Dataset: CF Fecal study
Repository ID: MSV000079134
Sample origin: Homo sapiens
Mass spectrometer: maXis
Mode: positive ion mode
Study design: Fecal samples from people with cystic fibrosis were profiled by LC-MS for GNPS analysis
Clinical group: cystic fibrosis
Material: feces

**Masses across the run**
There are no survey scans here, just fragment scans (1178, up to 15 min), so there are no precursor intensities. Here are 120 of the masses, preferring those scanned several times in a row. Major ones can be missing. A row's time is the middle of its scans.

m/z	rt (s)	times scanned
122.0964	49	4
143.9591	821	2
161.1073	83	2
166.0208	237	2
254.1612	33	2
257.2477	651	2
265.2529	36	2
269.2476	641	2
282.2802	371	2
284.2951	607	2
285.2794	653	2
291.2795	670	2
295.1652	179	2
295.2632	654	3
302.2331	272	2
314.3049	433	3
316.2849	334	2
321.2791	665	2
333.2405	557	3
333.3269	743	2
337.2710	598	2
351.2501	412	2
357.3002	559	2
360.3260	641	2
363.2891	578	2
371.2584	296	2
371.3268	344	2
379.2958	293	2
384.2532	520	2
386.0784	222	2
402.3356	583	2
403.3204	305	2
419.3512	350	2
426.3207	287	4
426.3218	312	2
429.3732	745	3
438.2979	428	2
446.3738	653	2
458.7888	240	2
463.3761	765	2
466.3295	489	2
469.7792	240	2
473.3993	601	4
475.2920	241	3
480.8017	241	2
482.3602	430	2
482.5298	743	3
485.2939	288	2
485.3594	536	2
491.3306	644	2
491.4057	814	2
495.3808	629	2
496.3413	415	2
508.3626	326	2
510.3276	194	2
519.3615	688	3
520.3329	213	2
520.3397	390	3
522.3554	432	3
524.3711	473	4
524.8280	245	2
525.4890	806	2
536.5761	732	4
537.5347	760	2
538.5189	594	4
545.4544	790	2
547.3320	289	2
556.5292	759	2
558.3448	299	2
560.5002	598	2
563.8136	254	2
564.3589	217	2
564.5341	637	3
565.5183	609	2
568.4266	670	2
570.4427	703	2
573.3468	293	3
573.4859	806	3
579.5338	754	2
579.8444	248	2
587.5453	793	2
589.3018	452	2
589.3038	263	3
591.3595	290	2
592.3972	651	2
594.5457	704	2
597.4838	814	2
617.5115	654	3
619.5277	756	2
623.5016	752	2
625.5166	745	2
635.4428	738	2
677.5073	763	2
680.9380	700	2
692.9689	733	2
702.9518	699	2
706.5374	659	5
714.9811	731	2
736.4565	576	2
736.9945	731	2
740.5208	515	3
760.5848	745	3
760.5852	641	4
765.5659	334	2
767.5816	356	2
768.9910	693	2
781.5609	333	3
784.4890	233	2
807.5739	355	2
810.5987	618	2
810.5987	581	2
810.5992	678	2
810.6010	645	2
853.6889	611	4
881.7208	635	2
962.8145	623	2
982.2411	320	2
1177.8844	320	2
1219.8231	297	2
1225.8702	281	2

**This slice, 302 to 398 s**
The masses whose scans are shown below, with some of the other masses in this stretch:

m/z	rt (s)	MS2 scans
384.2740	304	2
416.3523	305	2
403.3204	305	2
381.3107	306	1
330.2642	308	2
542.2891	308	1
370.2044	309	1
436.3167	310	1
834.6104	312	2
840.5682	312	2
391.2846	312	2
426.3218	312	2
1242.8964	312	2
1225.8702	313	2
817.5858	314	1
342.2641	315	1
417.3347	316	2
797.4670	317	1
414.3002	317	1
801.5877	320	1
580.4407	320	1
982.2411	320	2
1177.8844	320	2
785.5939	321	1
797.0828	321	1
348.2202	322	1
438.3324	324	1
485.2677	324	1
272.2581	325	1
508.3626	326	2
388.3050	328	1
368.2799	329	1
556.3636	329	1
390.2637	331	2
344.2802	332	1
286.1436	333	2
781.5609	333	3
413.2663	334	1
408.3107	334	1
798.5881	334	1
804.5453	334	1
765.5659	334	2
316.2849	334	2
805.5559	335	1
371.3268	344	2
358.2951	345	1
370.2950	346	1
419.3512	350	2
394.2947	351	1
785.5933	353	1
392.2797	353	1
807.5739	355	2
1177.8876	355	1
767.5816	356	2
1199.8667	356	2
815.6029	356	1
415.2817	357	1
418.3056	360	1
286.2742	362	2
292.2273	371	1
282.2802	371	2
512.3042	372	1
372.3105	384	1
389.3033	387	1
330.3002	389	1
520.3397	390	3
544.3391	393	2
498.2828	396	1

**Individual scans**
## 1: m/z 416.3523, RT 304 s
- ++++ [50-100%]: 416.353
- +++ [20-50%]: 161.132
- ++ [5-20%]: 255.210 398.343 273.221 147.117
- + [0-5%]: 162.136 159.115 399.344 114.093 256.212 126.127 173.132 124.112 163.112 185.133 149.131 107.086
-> Level 3: C27H45NO2 | [M+H]+ | Tomatidine or isomer | CC1CCC2(NC1)OC1CC3C4CCC5CC(O)CCC5(C)C4CCC3(C)C1C2C. Compound class: Lipids and lipid-like molecules / Steroids and steroid derivatives.
Fragment ions:
  107.086: C8H11+
  124.112: C8H14N+
  126.127: C8H16N+
  147.117: C11H15+
  161.132: C12H17+
  163.112: C11H15O+
  173.132: C13H17+
  185.133: C14H17+
  255.210: C19H27+
  273.221: C19H29O+
  398.343: C27H44NO+
  416.353: C27H46NO2+ precursor

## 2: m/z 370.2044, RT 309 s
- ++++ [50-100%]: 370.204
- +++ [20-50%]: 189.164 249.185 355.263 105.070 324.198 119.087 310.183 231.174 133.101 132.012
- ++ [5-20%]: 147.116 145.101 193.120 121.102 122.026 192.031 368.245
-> Ion formula C19H32NO4S+; adduct and structure open.
Fragment ions:
  105.070: C8H9+
  122.026: C3H8NO2S+
  132.012: C4H6NO2S+
  133.101: C10H13+
  145.101: C11H13+
  147.116: C11H15+
  189.164: C14H21+
  192.031: C6H10NO4S+
  231.174: C16H23O+
  249.185: C16H25O2+
  310.183: C17H28NO2S+
  324.198: C18H30NO2S+
  370.204: C19H32NO4S+ precursor

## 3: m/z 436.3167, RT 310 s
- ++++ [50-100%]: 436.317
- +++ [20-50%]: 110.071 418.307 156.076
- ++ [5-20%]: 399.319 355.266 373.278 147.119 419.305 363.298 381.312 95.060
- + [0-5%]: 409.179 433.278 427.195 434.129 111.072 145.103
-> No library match. Formula candidates: C24H42N3O4+, score 0.84. Top candidate: [M+H]+ of C24H41N3O4. If C24H42N3O4+: assigned product ions: 418.307 C24H40N3O3+, 381.312 C22H41N2O3+, 363.298 C22H39N2O2+, 156.076 C6H10N3O2+, 110.071 C5H8N3+, 95.060 C5H7N2+. Mass differences fit H2O to 418.307.

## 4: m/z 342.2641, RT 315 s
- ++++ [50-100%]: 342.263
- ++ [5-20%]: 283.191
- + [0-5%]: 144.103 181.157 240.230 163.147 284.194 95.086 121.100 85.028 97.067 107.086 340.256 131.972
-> Ion formula C19H36NO4+; adduct and structure open. This scan alone may not settle the call.
Fragment ions:
  85.028: C4H5O2+
  95.086: C7H11+
  107.086: C8H11+
  121.100: C9H13+
  283.191: C16H27O4+

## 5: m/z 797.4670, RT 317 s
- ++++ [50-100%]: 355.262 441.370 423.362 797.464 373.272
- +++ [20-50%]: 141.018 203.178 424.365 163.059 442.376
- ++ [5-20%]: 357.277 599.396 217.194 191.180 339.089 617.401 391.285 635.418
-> Likely formula C42H68O14 ([M+H]+, ion C42H69O14+).
Fragment ions:
  141.018: C6H5O4+
  191.180: C14H23+
  203.178: C15H23+
  217.194: C16H25+
  355.262: C24H35O2+
  357.277: C24H37O2+
  373.272: C24H37O3+
  391.285: C24H39O4+
  423.362: C30H47O+
  441.370: C30H49O2+
  617.401: C36H57O8+
  635.418: C36H59O9+
  797.464: C42H69O14+ precursor
Structure candidates for C42H68O14 [M+H]+, most likely first:
  Soyasaponin III, CC1(C)CC(O)C2(C)CCC3(C)C(=CCC4C5(C)CCC(OC6OC(C(=O)O)C(O)C(O)C6OC6OC(CO)C(O)C(O)C6O)C(C)(CO)C5CCC43C)C2C1 (0.50)
  CC1(C)CC2C3=CCC4C5(C)CCC(OC6OC(C(=O)O)C(O)C(O)C6OC6OC(CO)C(O)C(O)C6O)C(C)(CO)C5CCC4(C)C3(C)CCC2(C)CC1O (0.08)
  CC1(C)CCC2(CO)C(O)CC3(C)C(=CCC4C5(C)CCC(OC6OC(C(=O)O)C(O)C(OC7OC(CO)C(O)C(O)C7O)C6O)C(C)(C)C5CCC43C)C2C1 (0.03)
  none of these (0.39)

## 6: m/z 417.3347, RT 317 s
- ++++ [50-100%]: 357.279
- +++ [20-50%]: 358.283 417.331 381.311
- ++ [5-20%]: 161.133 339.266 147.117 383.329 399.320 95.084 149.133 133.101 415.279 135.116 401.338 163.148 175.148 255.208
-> Ion formula C27H45O3+; adduct and structure open.
Fragment ions:
  95.084: C7H11+
  133.101: C10H13+
  135.116: C10H15+
  147.117: C11H15+
  149.133: C11H17+
  161.133: C12H17+
  163.148: C12H19+
  175.148: C13H19+
  339.266: C24H35O+
  357.279: C24H37O2+
Structure candidates for C27H46O4 [M+H-H2O]+, most likely first:
  CC(C)OC1CC2CC(O)CCC2(C)C2CCC3(C)C(C(C)CCC(=O)O)CCC3C12 (0.07)
  CC(C)OC(=O)CCC(C)C1CCC2C3C(O)CC4CC(O)CCC4(C)C3CCC12C (0.05)
  CC(C)OC1CCC2(C)C(C1)CC(O)C1C2CCC2(C)C(C(C)CCC(=O)O)CCC12 (0.05)
  none of these (0.83)

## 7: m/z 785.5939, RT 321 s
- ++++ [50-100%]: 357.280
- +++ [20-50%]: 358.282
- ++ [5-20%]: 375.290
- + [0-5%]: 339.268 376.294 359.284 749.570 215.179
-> Ion formula C48H81O8+; adduct and structure open. Likely class: Steroids and steroid derivatives.
Fragment ions:
  339.268: C24H35O+
  357.280: C24H37O2+
  375.290: C24H39O3+

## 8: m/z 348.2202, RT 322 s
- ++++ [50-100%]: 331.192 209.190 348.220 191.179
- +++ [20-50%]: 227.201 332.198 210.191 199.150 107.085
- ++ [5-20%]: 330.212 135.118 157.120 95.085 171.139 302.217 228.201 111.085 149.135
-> Ion formula C17H34NO4S+; adduct and structure open.
Fragment ions:
  95.085: C7H11+
  107.085: C8H11+
  171.139: C10H19O2+
  191.179: C14H23+
  199.150: C12H23S+
  209.190: C14H25O+
  227.201: C14H27O2+
  331.192: C17H31O4S+
  348.220: C17H34NO4S+ precursor

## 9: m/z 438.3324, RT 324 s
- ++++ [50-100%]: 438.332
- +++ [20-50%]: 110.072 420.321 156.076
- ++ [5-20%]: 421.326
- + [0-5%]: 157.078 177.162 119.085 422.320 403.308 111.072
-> Likely formula C24H43N3O4 ([M+H]+, ion C24H44N3O4+).
Fragment ions:
  110.072: C5H8N3+
  119.085: C9H11+
  156.076: C6H10N3O2+
  420.321: C24H42N3O3+
  438.332: C24H44N3O4+ precursor

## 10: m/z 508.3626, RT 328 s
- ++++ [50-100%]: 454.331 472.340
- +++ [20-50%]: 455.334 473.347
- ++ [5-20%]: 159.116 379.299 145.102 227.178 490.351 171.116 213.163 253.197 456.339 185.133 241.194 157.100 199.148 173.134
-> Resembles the [M+H]+ spectrum of trihydroxycholestanoic acid (CC(CCCC(C)C1CCC2C3C(O)CC4CC(O)CCC4(C)C3CC(O)C12C)C(=O)O, m/z 451.3418); the precursor differs by +C2H3NO. Ion C29H50NO6+, neutral C29H49NO6. The scaffold is a hypothesis.
Fragment ions:
  145.102: C11H13+
  157.100: C12H13+
  159.116: C12H15+
  171.116: C13H15+
  185.133: C14H17+
  199.148: C15H19+
  213.163: C16H21+
  241.194: C18H25+
  253.197: C19H25+
  379.299: C27H39O+
  454.331: C29H44NO3+
  472.340: C29H46NO4+
  473.347: C29H47NO4+•

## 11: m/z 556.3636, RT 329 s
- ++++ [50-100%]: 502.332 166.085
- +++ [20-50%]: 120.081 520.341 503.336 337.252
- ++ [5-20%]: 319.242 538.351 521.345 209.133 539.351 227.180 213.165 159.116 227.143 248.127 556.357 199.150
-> Tentative: Phe-CA (C33H49NO6, [M+H]+), CC(CCC(=O)NC(Cc1ccccc1)C(=O)O)C1CCC2C3C(O)CC4CC(O)CCC4(C)C3CC(O)C12C, or a close isomer.
Fragment ions:
  120.081: C8H10N+
  159.116: C12H15+
  166.085: C9H12NO2+
  209.133: C16H17+
  227.143: C16H19O+
  227.180: C17H23+
  248.127: C14H18NO3+
  319.242: C24H31+
  337.252: C24H33O+
  502.332: C33H44NO3+
  520.341: C33H46NO4+
  556.357: C33H50NO6+ precursor

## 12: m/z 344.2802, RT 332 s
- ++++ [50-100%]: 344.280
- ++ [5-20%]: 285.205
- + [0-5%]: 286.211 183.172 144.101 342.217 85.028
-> Ion formula C19H38NO4+; adduct and structure open. Likely class: Fatty Acyls.
Fragment ions:
  85.028: C4H5O2+
  144.101: C7H14NO2+
  285.205: C16H29O4+
  344.280: C19H38NO4+ precursor

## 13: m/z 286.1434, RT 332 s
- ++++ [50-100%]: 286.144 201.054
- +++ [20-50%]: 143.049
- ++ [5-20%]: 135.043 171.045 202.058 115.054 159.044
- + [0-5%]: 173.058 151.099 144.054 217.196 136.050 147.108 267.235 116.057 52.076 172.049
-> [M+H]+ of C17H19NO3. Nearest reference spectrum Piperine, O=C(C=CC=Cc1ccc2c(c1)OCO2)N1CCCCC1; the fit is partial, so an isomer is as likely. (Alkaloids and derivatives).
Fragment ions:
  115.054: C9H7+
  135.043: C8H7O2+
  143.049: C10H7O+
  159.044: C10H7O2+
  171.045: C11H7O2+
  201.054: C12H9O3+
  286.144: C17H20NO3+ precursor

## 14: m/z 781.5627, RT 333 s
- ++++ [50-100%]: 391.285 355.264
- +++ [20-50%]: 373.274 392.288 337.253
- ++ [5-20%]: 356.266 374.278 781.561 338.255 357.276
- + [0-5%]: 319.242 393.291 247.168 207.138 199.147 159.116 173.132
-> Ion formula C48H77O8+; adduct and structure open. Likely class: Steroids and steroid derivatives.
Fragment ions:
  337.253: C24H33O+
  355.264: C24H35O2+
  373.274: C24H37O3+
  391.285: C24H39O4+
  781.561: C48H77O8+ precursor

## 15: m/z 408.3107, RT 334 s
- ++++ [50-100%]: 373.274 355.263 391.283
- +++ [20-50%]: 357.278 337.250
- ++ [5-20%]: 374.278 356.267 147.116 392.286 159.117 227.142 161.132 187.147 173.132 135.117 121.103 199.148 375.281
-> [M+NH4]+ of C24H38O4; probably 3a,7k-chenodeoxy-cholic-acid, CC(CCC(=O)O)C1CCC2C3C(=O)CC4CC(O)CCC4(C)C3CCC12C or a near isomer.
Fragment ions:
  135.117: C10H15+
  159.117: C12H15+
  161.132: C12H17+
  173.132: C13H17+
  187.147: C14H19+
  199.148: C15H19+
  355.263: C24H35O2+
  373.274: C24H37O3+
  391.283: C24H39O4+
Structure candidates for C24H38O4 [M+NH4]+, most likely first:
  3a,7k-chenodeoxy-cholic-acid, CC(CCC(=O)O)C1CCC2C3C(=O)CC4CC(O)CCC4(C)C3CCC12C (0.47)
  CC(CCC(=O)O)C1CCC2C3CC(=O)C4CC(O)CCC4(C)C3CCC12C (0.16)
  3beta-Hydroxy-11-oxo-5beta-cholan-24-oic Acid, CC(CCC(=O)O)C1CCC2C3CCC4CC(O)CCC4(C)C3C(=O)CC12C (0.15)
  12alpha-hydroxy-3-oxo-5beta-cholan-24-oate, CC(CCC(=O)O)C1CCC2C3CCC4CC(=O)CCC4(C)C3CC(O)C12C (0.08)
  none of these (0.14)

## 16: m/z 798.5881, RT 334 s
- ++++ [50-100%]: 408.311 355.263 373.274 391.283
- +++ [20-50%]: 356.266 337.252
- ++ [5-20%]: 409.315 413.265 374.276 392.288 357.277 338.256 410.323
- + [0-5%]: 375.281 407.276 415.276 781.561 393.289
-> Elutes with scan 15, and the two masses fit one molecule, C24H38O4, as [M+NH4]+ there and [2M+NH4]+ here. That would make the ion C48H80NO8+.
Fragment ions:
  337.252: C24H33O+
  355.263: C24H35O2+
  357.277: C24H37O2+
  373.274: C24H37O3+
  391.283: C24H39O4+
  408.311: C24H42NO4+

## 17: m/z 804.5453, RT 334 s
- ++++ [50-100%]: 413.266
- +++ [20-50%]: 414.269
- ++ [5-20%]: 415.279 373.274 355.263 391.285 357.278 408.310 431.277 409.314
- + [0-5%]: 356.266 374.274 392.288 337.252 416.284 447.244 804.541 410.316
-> Tentative composition C48H76NaO8+. What was isolated is the M+1 isotope of that ion.

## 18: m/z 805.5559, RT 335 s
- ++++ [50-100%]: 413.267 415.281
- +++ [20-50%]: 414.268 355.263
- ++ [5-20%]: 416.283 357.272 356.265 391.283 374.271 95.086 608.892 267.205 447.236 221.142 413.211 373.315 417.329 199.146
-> Likely formula C48H78O8 ([M+Na]+, ion C48H78NaO8+). This ion alone may not settle the call.
Fragment ions:
  95.086: C7H11+
  355.263: C24H35O2+
  415.281: C24H40NaO4+

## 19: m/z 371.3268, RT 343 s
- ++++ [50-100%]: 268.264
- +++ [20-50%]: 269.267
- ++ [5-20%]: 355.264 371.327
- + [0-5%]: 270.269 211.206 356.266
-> Ion formula C21H43N2O3+; adduct and structure open.
Fragment ions:
  268.264: C17H34NO+
  371.327: C21H43N2O3+ precursor

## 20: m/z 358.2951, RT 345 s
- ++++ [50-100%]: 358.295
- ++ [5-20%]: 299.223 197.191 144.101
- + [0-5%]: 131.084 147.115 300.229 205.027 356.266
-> Ion formula C20H40NO4+; adduct and structure open.
Fragment ions:
  144.101: C7H14NO2+
  197.191: C13H25O+
  299.223: C17H31O4+
  358.295: C20H40NO4+ precursor

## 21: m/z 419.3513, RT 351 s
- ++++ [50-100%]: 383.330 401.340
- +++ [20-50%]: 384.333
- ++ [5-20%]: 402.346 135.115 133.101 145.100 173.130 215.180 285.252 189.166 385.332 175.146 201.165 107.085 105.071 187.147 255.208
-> Ion formula C27H47O3+; adduct and structure open. Likely class: Steroids and steroid derivatives.
Fragment ions:
  105.071: C8H9+
  107.085: C8H11+
  133.101: C10H13+
  187.147: C14H19+
  201.165: C15H21+
  215.180: C16H23+
  383.330: C27H43O+
  401.340: C27H45O2+

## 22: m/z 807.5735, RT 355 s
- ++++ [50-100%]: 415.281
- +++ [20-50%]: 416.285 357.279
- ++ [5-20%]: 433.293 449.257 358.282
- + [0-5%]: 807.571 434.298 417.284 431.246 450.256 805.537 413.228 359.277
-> Ion formula C48H80NaO8+; adduct and structure open. Likely class: Steroids and steroid derivatives.
Fragment ions:
  357.279: C24H37O2+
  807.571: C48H80NaO8+ precursor

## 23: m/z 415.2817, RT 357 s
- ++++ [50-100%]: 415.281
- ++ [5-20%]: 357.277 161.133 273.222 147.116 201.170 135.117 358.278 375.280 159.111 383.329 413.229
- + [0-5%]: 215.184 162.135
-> [M+Na]+ of C24H40O4; a weak lead is ChenoDeoxyCholic acid, CC(CCC(=O)O)C1CCC2C3C(O)CC4CC(O)CCC4(C)C3CCC12C or something close to it. Likely class: Steroids and steroid derivatives.
Fragment ions:
  135.117: C10H15+
  147.116: C11H15+
  161.133: C12H17+
  273.222: C19H29O+
  415.281: C24H40NaO4+ precursor
Structure candidates for C24H40O4 [M+Na]+, most likely first:
  ChenoDeoxyCholic acid, CC(CCC(=O)O)C1CCC2C3C(O)CC4CC(O)CCC4(C)C3CCC12C (0.09)
  CC(CCC(=O)O)C1CCC2C1C(C)CC1C2C(O)CC2CC(O)CCC21C (0.08)
  Deoxycholic acid, CC(CCC(=O)O)C1CCC2C3CCC4CC(O)CCC4(C)C3CC(O)C12C (0.06)
  CC(CCC(=O)O)C1CC(O)C2C3CCC4CC(O)CCC4(C)C3CCC12C (0.05)
  CC(CCC(=O)O)C1CCC2C3CCC4CC(O)CCC4(C)C3C(O)CC12C (0.05)
  none of these (0.67)

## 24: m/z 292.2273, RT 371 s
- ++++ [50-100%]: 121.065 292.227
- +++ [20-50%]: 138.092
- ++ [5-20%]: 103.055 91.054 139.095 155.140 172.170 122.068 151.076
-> Tentative: N-[2-(4-hydroxyphenyl)ethyl]decanamide (C18H29NO2, [M+H]+), CCCCCCCCCC(=O)NCCc1ccc(O)cc1, or a close isomer. Compound class: Phenols.
Fragment ions:
  91.054: C7H7+
  103.055: C8H7+
  121.065: C8H9O+
  138.092: C8H12NO+
  172.170: C10H22NO+
  292.227: C18H30NO2+ precursor

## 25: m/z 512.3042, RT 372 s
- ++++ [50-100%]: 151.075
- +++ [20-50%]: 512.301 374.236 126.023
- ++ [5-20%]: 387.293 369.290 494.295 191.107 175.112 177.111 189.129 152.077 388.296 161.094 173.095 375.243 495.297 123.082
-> Likely formula C27H45NO6S ([M+H]+, ion C27H46NO6S+).
Fragment ions:
  151.075: C9H11O2+
  175.112: C12H15O+
  191.107: C12H15O2+
  374.236: C19H36NO4S+
  387.293: C22H43O3S+
  494.295: C27H44NO5S+
  512.301: C27H46NO6S+ precursor
Structure candidates for C27H45NO6S [M+H]+, most likely first:
  Cc1c(O)cc2c(c1C)OC(C)(CCCC(C)CCCC(C)CCC(=O)NCCS(=O)(=O)O)CC2 (in silico) (0.17)
  none of these (0.83)

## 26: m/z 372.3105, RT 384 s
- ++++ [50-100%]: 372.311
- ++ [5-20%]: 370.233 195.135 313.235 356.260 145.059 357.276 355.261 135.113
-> Ion formula C21H42NO4+; adduct and structure open. This scan alone may not settle the call.

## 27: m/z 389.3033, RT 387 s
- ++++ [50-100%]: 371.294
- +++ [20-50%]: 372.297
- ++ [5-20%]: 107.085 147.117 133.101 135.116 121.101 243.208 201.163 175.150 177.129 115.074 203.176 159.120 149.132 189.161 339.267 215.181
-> Ion formula C25H41O3+; adduct and structure open. Likely class: Steroids and steroid derivatives.
Fragment ions:
  107.085: C8H11+
  121.101: C9H13+
  133.101: C10H13+
  135.116: C10H15+
  147.117: C11H15+
  149.132: C11H17+
  201.163: C15H21+
  339.267: C24H35O+
  371.294: C25H39O2+

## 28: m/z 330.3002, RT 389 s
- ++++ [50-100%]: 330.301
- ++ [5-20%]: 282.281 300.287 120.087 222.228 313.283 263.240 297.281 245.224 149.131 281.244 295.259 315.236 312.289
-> Tentative composition C19H40NO3+.

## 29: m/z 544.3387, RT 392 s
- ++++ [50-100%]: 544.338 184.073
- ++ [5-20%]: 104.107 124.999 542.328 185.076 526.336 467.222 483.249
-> [M+H]+ of LPC 20:4, C28H50NO7P (rule-based lipid annotation).
Fragment ions:
  104.107: C5H14NO+
  124.999: C2H6O4P+
  184.073: C5H15NO4P+
  544.338: C28H51NO7P+ precursor

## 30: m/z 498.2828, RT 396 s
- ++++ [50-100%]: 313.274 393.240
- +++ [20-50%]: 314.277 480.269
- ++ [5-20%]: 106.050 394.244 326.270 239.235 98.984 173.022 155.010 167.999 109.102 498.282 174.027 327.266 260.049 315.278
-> Probably LPS 16:0, C22H44NO9P, as [M+H]+.
Fragment ions:
  98.984: H4O4P+
  106.050: C3H8NO3+
  109.102: C8H13+
  155.010: C3H8O5P+
  313.274: C19H37O3+
  326.270: C19H36NO3+
  393.240: C19H38O6P+
  480.269: C22H43NO8P+
  498.282: C22H45NO9P+ precursor

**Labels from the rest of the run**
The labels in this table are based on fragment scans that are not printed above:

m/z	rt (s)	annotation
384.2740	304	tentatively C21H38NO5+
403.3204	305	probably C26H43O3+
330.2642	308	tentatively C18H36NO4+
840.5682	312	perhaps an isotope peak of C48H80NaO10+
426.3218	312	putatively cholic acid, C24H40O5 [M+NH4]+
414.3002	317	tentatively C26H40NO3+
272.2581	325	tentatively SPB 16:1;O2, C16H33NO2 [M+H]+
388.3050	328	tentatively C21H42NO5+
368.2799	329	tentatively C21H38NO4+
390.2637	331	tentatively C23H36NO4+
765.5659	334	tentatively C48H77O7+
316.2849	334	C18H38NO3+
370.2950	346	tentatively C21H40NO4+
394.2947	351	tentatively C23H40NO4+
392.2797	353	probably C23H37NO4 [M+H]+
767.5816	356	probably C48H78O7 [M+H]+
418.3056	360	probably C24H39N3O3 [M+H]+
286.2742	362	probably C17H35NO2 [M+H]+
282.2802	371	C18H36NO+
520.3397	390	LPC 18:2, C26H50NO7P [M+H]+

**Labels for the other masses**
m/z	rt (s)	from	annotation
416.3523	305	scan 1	tentatively Tomatidine or an isomer, C27H45NO2 [M+H]+
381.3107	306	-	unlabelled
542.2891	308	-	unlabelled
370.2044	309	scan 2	C19H32NO4S+
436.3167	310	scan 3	unlabelled
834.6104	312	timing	probably [2M+NH4]+ of the molecule that gives 426.3218 (putatively cholic acid)
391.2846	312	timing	probably [M+H-H2O]+ of the molecule that gives 426.3218 (putatively cholic acid)
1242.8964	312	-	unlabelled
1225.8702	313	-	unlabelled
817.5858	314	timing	probably [2M+H]+ of the molecule that gives 426.3218 (putatively cholic acid)
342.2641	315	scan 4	probably C19H36NO4+
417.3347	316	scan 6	C27H45O3+
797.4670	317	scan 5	probably C42H68O14 [M+H]+
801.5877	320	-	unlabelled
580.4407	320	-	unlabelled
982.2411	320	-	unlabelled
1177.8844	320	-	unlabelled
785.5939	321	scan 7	C48H81O8+
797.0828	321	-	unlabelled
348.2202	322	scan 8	C17H34NO4S+
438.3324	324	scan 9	probably C24H43N3O4 [M+H]+
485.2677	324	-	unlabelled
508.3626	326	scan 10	probably C29H49NO6 [M+H]+
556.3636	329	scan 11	tentatively Phe-CA or an isomer, C33H49NO6 [M+H]+
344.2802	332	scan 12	C19H38NO4+
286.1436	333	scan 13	tentatively Piperine or an isomer, C17H19NO3 [M+H]+
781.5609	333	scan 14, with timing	probably [2M+H]+ of the molecule that gives 408.3107 (likely 3a,7k-chenodeoxy-cholic-acid or an isomer)
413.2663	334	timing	probably [M+Na]+ of the molecule that gives 408.3107 (likely 3a,7k-chenodeoxy-cholic-acid or an isomer)
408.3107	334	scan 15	likely 3a,7k-chenodeoxy-cholic-acid or an isomer, C24H38O4 [M+NH4]+
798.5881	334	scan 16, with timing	probably [2M+NH4]+ of the molecule that gives 408.3107 (likely 3a,7k-chenodeoxy-cholic-acid or an isomer)
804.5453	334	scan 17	perhaps an isotope peak of C48H76NaO8+
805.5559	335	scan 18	probably C48H78O8 [M+Na]+
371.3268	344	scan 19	C21H43N2O3+
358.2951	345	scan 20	C20H40NO4+
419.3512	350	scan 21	C27H47O3+
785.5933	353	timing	probably [2M+H]+ of the molecule that gives 415.2817 (tentatively ChenoDeoxyCholic acid or an isomer)
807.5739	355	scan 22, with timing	probably [2M+Na]+ of the molecule that gives 415.2817 (tentatively ChenoDeoxyCholic acid or an isomer)
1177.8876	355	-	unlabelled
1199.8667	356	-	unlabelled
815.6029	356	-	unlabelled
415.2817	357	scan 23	tentatively ChenoDeoxyCholic acid or an isomer, C24H40O4 [M+Na]+
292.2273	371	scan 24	tentatively N-[2-(4-hydroxyphenyl)ethyl]decanamide or an isomer, C18H29NO2 [M+H]+
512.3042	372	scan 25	probably C27H45NO6S [M+H]+
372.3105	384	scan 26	probably C21H42NO4+
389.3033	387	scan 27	C25H41O3+
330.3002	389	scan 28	tentatively C19H40NO3+
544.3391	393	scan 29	LPC 20:4, C28H50NO7P [M+H]+
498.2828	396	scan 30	likely LPS 16:0, C22H44NO9P [M+H]+

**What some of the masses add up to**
- At 312 s, 4 masses probably come from one molecule, putatively cholic acid (C24H40O5): 426.3218 [M+NH4]+, 391.2846 [M+H-H2O]+, 817.5858 [2M+H]+ and 834.6104 [2M+NH4]+.
- At 334 s, 4 masses probably come from one molecule, likely 3a,7k-chenodeoxy-cholic-acid or an isomer (C24H38O4): 408.3107 [M+NH4]+, 413.2663 [M+Na]+, 781.5609 [2M+H]+ and 798.5881 [2M+NH4]+.
- At 357 s, 3 masses probably come from one molecule, tentatively ChenoDeoxyCholic acid or an isomer (C24H40O4): 415.2817 [M+Na]+, 785.5933 [2M+H]+ and 807.5739 [2M+Na]+.